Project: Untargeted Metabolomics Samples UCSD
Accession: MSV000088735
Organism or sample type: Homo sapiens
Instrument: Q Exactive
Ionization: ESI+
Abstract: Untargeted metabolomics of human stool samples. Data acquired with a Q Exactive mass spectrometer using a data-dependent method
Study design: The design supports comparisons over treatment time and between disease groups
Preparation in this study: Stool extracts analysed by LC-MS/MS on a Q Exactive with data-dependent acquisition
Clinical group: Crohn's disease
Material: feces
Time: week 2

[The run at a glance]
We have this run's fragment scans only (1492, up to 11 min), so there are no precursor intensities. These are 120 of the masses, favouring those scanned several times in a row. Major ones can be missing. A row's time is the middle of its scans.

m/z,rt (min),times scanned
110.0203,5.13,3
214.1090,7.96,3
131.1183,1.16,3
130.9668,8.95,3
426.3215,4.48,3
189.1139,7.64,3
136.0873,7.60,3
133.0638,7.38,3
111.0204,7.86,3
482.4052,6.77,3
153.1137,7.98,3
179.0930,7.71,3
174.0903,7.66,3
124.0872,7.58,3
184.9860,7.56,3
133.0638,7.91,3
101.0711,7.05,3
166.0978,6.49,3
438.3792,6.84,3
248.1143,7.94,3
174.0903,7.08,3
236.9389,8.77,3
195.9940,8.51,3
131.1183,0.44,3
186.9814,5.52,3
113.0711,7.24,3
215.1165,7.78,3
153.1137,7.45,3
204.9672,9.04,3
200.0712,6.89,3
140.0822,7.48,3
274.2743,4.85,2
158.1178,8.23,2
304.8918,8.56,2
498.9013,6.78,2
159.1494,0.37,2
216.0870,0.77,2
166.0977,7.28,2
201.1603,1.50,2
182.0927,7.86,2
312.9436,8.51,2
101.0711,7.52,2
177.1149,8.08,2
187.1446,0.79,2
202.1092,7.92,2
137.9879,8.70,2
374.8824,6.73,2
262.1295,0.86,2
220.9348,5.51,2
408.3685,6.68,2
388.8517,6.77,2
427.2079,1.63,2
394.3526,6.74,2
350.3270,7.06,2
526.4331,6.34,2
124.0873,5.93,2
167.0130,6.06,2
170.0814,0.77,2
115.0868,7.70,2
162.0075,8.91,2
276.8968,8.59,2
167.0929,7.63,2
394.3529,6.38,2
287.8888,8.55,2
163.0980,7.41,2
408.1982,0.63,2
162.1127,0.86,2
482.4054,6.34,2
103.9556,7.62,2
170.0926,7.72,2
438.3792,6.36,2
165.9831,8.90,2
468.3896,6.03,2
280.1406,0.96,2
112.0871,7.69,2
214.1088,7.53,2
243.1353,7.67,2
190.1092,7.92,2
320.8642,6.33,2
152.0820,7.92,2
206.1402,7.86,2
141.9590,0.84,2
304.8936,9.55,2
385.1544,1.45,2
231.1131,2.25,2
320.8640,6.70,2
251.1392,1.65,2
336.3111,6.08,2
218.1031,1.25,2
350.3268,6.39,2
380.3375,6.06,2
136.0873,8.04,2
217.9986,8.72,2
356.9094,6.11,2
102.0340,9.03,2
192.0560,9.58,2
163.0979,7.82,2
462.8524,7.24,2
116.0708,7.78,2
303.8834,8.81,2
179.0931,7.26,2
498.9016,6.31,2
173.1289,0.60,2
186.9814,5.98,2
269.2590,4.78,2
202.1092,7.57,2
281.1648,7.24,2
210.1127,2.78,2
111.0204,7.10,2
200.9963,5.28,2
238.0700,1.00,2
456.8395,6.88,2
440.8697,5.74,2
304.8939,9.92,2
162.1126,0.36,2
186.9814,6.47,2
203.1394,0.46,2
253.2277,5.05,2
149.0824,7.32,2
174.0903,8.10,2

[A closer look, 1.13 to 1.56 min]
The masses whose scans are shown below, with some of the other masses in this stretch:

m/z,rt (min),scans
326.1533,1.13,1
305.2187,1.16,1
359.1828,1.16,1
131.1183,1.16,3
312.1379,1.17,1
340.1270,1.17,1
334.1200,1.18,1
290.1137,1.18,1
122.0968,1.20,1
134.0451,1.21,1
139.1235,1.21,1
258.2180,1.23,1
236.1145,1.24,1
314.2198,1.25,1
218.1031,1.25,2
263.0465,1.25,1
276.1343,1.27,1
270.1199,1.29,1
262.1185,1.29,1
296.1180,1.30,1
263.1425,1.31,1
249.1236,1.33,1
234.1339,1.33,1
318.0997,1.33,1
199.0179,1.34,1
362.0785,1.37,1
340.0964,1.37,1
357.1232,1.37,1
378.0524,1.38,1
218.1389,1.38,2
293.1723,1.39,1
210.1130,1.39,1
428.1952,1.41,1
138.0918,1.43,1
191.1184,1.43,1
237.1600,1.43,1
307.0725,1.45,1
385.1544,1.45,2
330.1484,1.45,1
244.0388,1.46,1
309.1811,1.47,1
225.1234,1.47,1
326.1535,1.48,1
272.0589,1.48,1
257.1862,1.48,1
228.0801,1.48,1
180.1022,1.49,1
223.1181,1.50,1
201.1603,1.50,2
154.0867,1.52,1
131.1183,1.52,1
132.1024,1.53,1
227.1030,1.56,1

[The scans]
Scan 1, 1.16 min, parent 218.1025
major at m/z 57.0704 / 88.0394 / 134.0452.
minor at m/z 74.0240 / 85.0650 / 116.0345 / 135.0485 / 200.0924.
Ion C9H16NO5+, likely [M+H]+ of C9H15NO5; structure open.
Structure candidates for C9H15NO5 [M+H]+, most likely first:
- 2-(pentanoylamino)butanedioic acid, CCCCC(=O)NC(CC(=O)O)C(=O)O (in silico), p=0.23
- other, p=0.77
Assigned peaks:
- 134.0452 C4H8NO4+ loss of C5H8O
- 116.0345 C4H6NO3+ loss of C5H10O2
- 88.0394 C3H6NO2+ loss of C6H10O3
- 85.0650 C5H9O+ loss of C4H7NO4
- 74.0240 C2H4NO2+ loss of C7H12O3
- 57.0704 C4H9+ loss of C5H7NO5

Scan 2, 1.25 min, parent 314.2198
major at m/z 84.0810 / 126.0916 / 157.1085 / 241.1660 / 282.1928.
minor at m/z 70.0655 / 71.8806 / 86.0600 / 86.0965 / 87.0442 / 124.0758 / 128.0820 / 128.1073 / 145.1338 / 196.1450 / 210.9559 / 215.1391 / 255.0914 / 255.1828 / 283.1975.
Mass differences fit CH4O to 282.1928. By mass alone: 157.1085 C6H13N4O+, 145.1338 C7H17N2O+, 128.1073 C7H14NO+, 128.0820 C5H10N3O+, 126.0916 C7H12NO+, 124.0758 C7H10NO+, 87.0442 C4H7O2+, 86.0965 C5H12N+, 86.0600 C4H8NO+, 84.0810 C5H10N+, 70.0655 C4H8N+.

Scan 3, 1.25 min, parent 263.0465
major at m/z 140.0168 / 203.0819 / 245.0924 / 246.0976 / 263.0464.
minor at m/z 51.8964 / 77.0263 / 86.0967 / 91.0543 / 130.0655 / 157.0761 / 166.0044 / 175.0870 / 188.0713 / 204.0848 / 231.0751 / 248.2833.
By mass alone: 91.0543 C7H7+.

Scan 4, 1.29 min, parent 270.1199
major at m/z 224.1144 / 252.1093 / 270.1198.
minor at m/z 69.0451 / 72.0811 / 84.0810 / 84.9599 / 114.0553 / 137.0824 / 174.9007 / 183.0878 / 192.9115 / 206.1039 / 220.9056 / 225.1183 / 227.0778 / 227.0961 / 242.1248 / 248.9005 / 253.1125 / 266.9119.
Ion C10H16N5O4+, likely [M+H]+ of C10H15N5O4; structure open.
Assigned peaks:
- 270.1198 C10H16N5O4+ (precursor)
- 252.1093 C10H14N5O3+ loss of H2O
- 242.1248 C9H16N5O3+ loss of CO
- 227.0778 C8H11N4O4+ loss of C2H5N
- 224.1144 C9H14N5O2+ loss of CH2O2
- 206.1039 C9H12N5O+ loss of CH2O2 + H2O
- 183.0878 C7H11N4O2+ loss of C3H5NO2
- 137.0824 C6H9N4+ loss of C4H7NO4
- 69.0451 C3H5N2+

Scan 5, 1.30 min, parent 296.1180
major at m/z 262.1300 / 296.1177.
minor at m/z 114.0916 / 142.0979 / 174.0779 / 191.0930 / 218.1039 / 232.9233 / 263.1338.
Mass differences fit H2S to 262.1300. Formula candidates: C12H18N5O2S+ 0.82. Top candidate: [M+H]+ of C12H17N5O2S. Assuming C12H18N5O2S+: peaks explained: 262.1300 C12H16N5O2+, 218.1039 C10H12N5O+, 191.0930 C9H11N4O+, 174.0779 C8H8N5+, 142.0979 C6H12N3O+.

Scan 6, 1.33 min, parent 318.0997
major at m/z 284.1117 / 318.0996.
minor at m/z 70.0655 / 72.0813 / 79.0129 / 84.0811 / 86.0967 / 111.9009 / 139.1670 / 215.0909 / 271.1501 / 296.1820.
Mass differences fit H2S to 284.1117. By mass alone: 86.0967 C5H12N+, 84.0811 C5H10N+, 72.0813 C4H10N+, 70.0655 C4H8N+.

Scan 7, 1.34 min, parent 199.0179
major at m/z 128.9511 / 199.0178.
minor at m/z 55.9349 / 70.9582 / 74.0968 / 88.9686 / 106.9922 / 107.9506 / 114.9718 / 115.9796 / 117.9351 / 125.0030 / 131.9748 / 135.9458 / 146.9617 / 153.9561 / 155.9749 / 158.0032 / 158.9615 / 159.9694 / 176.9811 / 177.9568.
Reads as inorganic or metal-containing ion.

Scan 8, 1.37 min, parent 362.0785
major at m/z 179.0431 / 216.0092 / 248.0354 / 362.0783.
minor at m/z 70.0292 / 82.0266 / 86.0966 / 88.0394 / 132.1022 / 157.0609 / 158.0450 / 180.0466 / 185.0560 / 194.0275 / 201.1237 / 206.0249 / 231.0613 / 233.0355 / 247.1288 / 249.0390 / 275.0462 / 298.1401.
Ion formula probably C14H17N3NaO5S+. This ion alone may not settle the call.
Assigned peaks:
- 362.0783 C14H17N3NaO5S+ (precursor)
- 248.0354 C10H11NNaO3S+ loss of C4H6N2O2
- 233.0355 C9H10N2NaO2S+ loss of C5H7NO3
- 216.0092 C9H7NNaO2S+ loss of C5H10N2O3
- 185.0560 C7H9N2O4+ loss of C7H8NNaOS
- 179.0431 C6H8N2NaO3+ loss of C8H9NO2S
- 132.1022 C6H14NO2+
- 88.0394 C3H6NO2+
- 86.0966 C5H12N+
- 70.0292 C3H4NO+

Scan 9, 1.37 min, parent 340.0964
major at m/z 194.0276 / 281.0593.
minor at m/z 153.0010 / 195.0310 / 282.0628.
Ion formula probably C14H18N3O5S+.
Assigned peaks:
- 281.0593 C12H13N2O4S+ loss of C2H5NO
- 194.0276 C9H8NO2S+ loss of C5H10N2O3

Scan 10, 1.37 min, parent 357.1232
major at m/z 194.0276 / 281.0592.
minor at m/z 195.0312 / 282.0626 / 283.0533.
Ion formula probably C14H21N4O5S+. This ion alone may not settle the call.
Assigned peaks:
- 281.0592 C12H13N2O4S+ loss of C2H8N2O
- 194.0276 C9H8NO2S+ loss of C5H13N3O3

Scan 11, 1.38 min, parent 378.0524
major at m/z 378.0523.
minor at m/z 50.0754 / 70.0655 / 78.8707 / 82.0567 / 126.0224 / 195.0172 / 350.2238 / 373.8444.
Ion formula probably C14H17KN3O5S+. This ion alone may not settle the call.
Assigned peaks:
- 378.0523 C14H17KN3O5S+ (precursor)
- 195.0172 C6H8KN2O3+ loss of C8H9NO2S
- 126.0224 C2H8NO3S+
- 70.0655 C4H8N+

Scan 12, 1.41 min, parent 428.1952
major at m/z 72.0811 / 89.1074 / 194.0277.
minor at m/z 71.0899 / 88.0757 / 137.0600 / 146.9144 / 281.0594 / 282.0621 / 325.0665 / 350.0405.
By mass alone: 137.0600 C8H9O2+, 89.1074 C4H13N2+, 88.0757 C4H10NO+, 72.0811 C4H10N+.

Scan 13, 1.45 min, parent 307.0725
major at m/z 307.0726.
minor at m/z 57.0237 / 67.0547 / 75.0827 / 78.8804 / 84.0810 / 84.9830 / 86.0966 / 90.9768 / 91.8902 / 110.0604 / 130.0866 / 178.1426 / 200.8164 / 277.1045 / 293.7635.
By mass alone: 130.0866 C6H12NO2+, 110.0604 C6H8NO+, 86.0966 C5H12N+, 84.0810 C5H10N+, 67.0547 C5H7+.

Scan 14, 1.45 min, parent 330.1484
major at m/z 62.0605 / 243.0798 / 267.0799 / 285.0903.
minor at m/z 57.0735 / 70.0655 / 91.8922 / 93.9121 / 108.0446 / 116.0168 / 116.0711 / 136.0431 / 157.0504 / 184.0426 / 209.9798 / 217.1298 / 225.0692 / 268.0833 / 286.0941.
Ion formula probably C14H24N3O4S+.
Assigned peaks:
- 285.0903 C12H17N2O4S+ loss of C2H7N
- 267.0799 C12H15N2O3S+
- 243.0798 C10H15N2O3S+ loss of C4H9NO
- 225.0692 C10H13N2O2S+ loss of C4H11NO2
- 184.0426 C8H10NO2S+ loss of C6H14N2O2
- 157.0504 C7H9O4+ loss of C7H15N3S
- 136.0431 C4H10NO2S+ loss of C10H14N2O2
- 116.0711 C5H10NO2+
- 116.0168 C4H6NOS+
- 108.0446 C6H6NO+
- 70.0655 C4H8N+
- 62.0605 C2H8NO+

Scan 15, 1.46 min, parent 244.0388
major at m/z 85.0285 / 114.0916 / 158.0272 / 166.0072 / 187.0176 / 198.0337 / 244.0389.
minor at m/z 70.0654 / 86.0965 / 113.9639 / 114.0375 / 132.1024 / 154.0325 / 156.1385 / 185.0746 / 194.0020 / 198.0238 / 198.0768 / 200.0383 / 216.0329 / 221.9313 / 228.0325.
Mass differences fit CH2O2 to 198.0337. Formula candidates: C8H10N3O4S+ 0.94. Top candidate: [M+H]+ of C8H9N3O4S. Assuming C8H10N3O4S+: peaks explained: 198.0337 C7H8N3O2S+, 194.0020 C7H4N3O2S+, 187.0176 C6H7N2O3S+, 166.0072 C6H4N3OS+, 158.0272 C6H8NO2S+, 154.0325 C7H8NOS+, 114.0375 C5H8NS+, 113.9639 C3NO2S+, 85.0285 C4H5O2+, 70.0654 C4H8N+.

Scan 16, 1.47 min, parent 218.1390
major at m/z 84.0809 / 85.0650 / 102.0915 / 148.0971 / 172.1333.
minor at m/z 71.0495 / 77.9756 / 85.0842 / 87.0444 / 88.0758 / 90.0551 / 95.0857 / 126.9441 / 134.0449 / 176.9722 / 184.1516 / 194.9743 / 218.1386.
Ion formula C10H20NO4+; adduct and structure open.
Assigned peaks:
- 218.1386 C10H20NO4+ (precursor)
- 172.1333 C9H18NO2+ loss of CH2O2
- 148.0971 C6H14NO3+ loss of C4H6O
- 134.0449 C4H8NO4+ loss of C6H12
- 102.0915 C5H12NO+ loss of C5H8O3
- 95.0857 C7H11+ loss of C3H9NO4
- 90.0551 C3H8NO2+ loss of C7H12O2
- 88.0758 C4H10NO+ loss of C6H10O3
- 87.0444 C4H7O2+ loss of C6H13NO2
- 85.0650 C5H9O+ loss of C5H11NO3
- 84.0809 C5H10N+ loss of C5H10O4
- 71.0495 C4H7O+ loss of C6H13NO3

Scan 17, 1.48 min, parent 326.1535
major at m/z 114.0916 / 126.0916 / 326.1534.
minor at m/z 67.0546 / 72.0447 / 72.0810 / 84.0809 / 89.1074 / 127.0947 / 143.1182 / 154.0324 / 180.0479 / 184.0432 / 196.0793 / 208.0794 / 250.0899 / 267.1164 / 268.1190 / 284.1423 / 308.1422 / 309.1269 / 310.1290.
Ion C15H24N3O3S+, likely [M+H]+ of C15H23N3O3S; structure open.
Assigned peaks:
- 326.1534 C15H24N3O3S+ (precursor)
- 309.1269 C15H21N2O3S+ loss of NH3
- 284.1423 C13H22N3O2S+ loss of C2H2O
- 267.1164 C13H19N2O2S+ loss of C2H5NO
- 250.0899 C13H16NO2S+ loss of C2H8N2O
- 208.0794 C11H14NOS+ loss of C4H10N2O2
- 196.0793 C10H14NOS+ loss of C5H10N2O2
- 184.0432 C8H10NO2S+ loss of C7H14N2O
- 180.0479 C9H10NOS+ loss of C6H14N2O2
- 154.0324 C7H8NOS+ loss of C8H16N2O2
- 143.1182 C7H15N2O+ loss of C8H9NO2S
- 126.0916 C7H12NO+
- 114.0916 C6H12NO+
- 89.1074 C4H13N2+
- 84.0809 C5H10N+
- 72.0810 C4H10N+
- 72.0447 C3H6NO+
- 67.0546 C5H7+

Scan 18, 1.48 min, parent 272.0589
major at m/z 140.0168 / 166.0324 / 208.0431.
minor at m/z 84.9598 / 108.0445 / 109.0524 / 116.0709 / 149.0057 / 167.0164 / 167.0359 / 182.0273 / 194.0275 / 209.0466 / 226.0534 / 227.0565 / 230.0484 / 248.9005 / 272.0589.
Ion C11H14NO5S+, likely [M+H]+ of C11H13NO5S; structure open.
Structure candidates for C11H13NO5S [M+H]+, most likely first:
- CC(=O)Nc1ccc(O)c(SCC(O)C(=O)O)c1 (in silico), p=0.22
- other, p=0.78
Assigned peaks:
- 272.0589 C11H14NO5S+ (precursor)
- 226.0534 C10H12NO3S+ loss of CH2O2
- 208.0431 C10H10NO2S+ loss of CH2O2 + H2O
- 194.0275 C9H8NO2S+ loss of C2H6O3
- 182.0273 C8H8NO2S+ loss of C3H6O3
- 167.0164 C8H7O2S+ loss of C3H7NO3
- 166.0324 C8H8NOS+ loss of C3H6O4
- 140.0168 C6H6NOS+ loss of C5H8O4
- 108.0445 C6H6NO+ loss of C5H8O4S

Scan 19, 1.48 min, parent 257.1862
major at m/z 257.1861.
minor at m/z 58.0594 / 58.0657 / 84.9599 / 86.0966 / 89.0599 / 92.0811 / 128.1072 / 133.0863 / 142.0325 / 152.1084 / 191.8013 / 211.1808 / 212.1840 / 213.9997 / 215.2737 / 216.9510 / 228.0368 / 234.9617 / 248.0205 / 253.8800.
Ion formula C13H25N2O3+; adduct and structure open.
Assigned peaks:
- 257.1861 C13H25N2O3+ (precursor)
- 211.1808 C12H23N2O+ loss of CH2O2
- 128.1072 C7H14NO+ loss of C6H11NO2
- 86.0966 C5H12N+ loss of C8H13NO3
- 58.0657 C3H8N+ loss of C10H17NO3

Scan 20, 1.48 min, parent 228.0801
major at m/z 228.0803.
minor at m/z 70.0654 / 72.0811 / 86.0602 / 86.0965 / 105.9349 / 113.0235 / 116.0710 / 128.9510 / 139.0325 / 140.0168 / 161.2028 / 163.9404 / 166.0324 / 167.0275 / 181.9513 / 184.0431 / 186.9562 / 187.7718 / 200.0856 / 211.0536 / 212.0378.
Mass differences fit NH3 to 211.0536, CO to 200.0856. By mass alone: 116.0710 C5H10NO2+, 86.0965 C5H12N+, 86.0602 C4H8NO+, 72.0811 C4H10N+, 70.0654 C4H8N+.

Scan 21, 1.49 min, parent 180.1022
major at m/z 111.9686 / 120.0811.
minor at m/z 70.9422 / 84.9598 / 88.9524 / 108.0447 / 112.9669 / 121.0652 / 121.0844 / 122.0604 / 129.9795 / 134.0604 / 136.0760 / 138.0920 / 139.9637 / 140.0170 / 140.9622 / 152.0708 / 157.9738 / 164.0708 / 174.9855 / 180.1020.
[M+H]+ of C10H13NO2: Methyl l-phenylalaninate, COC(=O)C(N)Cc1ccccc1.
Structure candidates for C10H13NO2 [M+H]+, most likely first:
- Methyl l-phenylalaninate, COC(=O)C(N)Cc1ccccc1, p=0.91
- other, p=0.09
Assigned peaks:
- 180.1020 C10H14NO2+ (precursor)
- 164.0708 C9H10NO2+ loss of CH4
- 136.0760 C8H10NO+ loss of C2H4O
- 134.0604 C8H8NO+ loss of C2H6O
- 122.0604 C7H8NO+ loss of C3H6O
- 121.0652 C8H9O+ loss of C2H5NO
- 120.0811 C8H10N+ phenylalanine immonium
- 108.0447 C6H6NO+ loss of C4H8O

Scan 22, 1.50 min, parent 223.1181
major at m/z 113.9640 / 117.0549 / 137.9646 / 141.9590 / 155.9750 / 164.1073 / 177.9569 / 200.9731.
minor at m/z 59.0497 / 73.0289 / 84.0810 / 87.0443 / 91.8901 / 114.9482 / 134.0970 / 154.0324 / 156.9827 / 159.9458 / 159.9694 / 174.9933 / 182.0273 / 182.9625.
By mass alone: 117.0549 C5H9O3+, 87.0443 C4H7O2+, 84.0810 C5H10N+, 73.0289 C3H5O2+, 59.0497 C3H7O+.

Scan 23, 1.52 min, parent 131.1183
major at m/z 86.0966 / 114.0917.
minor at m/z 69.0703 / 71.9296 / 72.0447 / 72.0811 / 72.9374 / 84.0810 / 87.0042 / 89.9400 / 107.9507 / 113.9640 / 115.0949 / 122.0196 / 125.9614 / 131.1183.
Ion formula C6H15N2O+; adduct and structure open.
Structure candidates for C6H14N2O [M+H]+, most likely first:
- N-acetylputrescine, CC(=O)NCCCCN, p=0.18
- N-(5-aminopentyl)formamide, NCCCCCNC=O, p=0.04
- other, p=0.78
Assigned peaks:
- 131.1183 C6H15N2O+ (precursor)
- 114.0917 C6H12NO+ loss of NH3
- 86.0966 C5H12N+ loss of CH3NO
- 72.0811 C4H10N+ loss of C2H5NO
- 72.0447 C3H6NO+ loss of C3H9N
- 69.0703 C5H9+ loss of CH6N2O

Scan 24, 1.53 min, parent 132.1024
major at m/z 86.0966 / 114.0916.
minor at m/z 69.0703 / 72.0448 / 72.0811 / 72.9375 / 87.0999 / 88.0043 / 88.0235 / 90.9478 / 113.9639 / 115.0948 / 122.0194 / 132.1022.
Ion C6H14NO2+, likely [M+H]+ of C6H13NO2; structure open.
Structure candidates for C6H13NO2 [M+H]+, most likely first:
- Leucine, CC(C)CC(N)C(=O)O, p=0.29
- Isoleucine, CCC(C)C(N)C(=O)O, p=0.12
- Norleucine, CCCCC(N)C(=O)O, p=0.05
- other, p=0.54
Assigned peaks:
- 132.1022 C6H14NO2+ (precursor)
- 114.0916 C6H12NO+ loss of H2O
- 86.0966 C5H12N+ loss of CH2O2
- 72.0811 C4H10N+ loss of C2H4O2
- 69.0703 C5H9+ loss of CH5NO2

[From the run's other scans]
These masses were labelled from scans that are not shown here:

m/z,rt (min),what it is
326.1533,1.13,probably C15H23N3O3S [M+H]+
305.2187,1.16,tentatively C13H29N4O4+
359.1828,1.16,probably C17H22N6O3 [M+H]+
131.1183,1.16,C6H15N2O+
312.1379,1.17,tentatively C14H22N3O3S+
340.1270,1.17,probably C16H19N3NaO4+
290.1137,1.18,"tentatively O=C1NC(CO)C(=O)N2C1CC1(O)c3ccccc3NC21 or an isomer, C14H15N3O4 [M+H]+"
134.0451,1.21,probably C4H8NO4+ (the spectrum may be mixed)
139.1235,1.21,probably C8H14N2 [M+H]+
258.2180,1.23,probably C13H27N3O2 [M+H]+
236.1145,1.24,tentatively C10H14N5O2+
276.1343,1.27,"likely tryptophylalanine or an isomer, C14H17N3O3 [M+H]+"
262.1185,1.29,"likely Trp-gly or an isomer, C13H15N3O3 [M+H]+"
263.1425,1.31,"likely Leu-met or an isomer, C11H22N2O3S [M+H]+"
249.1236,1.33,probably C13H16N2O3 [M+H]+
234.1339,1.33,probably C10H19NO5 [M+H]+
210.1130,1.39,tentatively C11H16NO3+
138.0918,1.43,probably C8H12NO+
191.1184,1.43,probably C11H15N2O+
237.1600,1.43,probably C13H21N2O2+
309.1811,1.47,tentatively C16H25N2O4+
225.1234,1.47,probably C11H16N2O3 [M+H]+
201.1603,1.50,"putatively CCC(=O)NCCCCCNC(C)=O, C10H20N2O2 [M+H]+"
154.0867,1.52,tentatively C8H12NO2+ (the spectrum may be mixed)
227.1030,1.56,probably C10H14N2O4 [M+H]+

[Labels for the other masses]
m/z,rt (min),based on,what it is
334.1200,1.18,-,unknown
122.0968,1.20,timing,probably [M+H-NH3]+ of the molecule that gives 139.1235 (C8H14N2)
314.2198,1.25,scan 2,unknown
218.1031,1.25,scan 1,probably C9H15NO5 [M+H]+
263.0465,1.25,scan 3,unknown
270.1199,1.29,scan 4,probably C10H15N5O4 [M+H]+
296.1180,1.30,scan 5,unknown
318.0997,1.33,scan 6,unknown
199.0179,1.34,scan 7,probably an inorganic or metal-containing ion
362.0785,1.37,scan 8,tentatively C14H17N3NaO5S+
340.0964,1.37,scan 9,tentatively C14H18N3O5S+
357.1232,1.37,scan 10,tentatively C14H21N4O5S+
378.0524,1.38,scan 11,tentatively C14H17KN3O5S+
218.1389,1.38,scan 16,C10H20NO4+
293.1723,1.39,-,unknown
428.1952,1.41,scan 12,unknown
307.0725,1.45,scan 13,unknown
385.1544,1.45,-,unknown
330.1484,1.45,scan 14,tentatively C14H24N3O4S+
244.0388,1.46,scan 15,unknown
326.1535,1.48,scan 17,probably C15H23N3O3S [M+H]+
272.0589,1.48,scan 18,probably C11H13NO5S [M+H]+
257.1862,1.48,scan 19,C13H25N2O3+
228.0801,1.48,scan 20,unknown
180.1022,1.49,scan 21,"Methyl l-phenylalaninate, C10H13NO2 [M+H]+"
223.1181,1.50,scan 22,unknown
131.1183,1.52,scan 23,C6H15N2O+
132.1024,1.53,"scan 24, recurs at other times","probably C6H13NO2 [M+H]+ (perhaps background, or a peak's tail)"

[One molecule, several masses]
- At 1.21 min, 2 masses probably come from one molecule, C8H14N2: 139.1235 [M+H]+ and 122.0968 [M+H-NH3]+.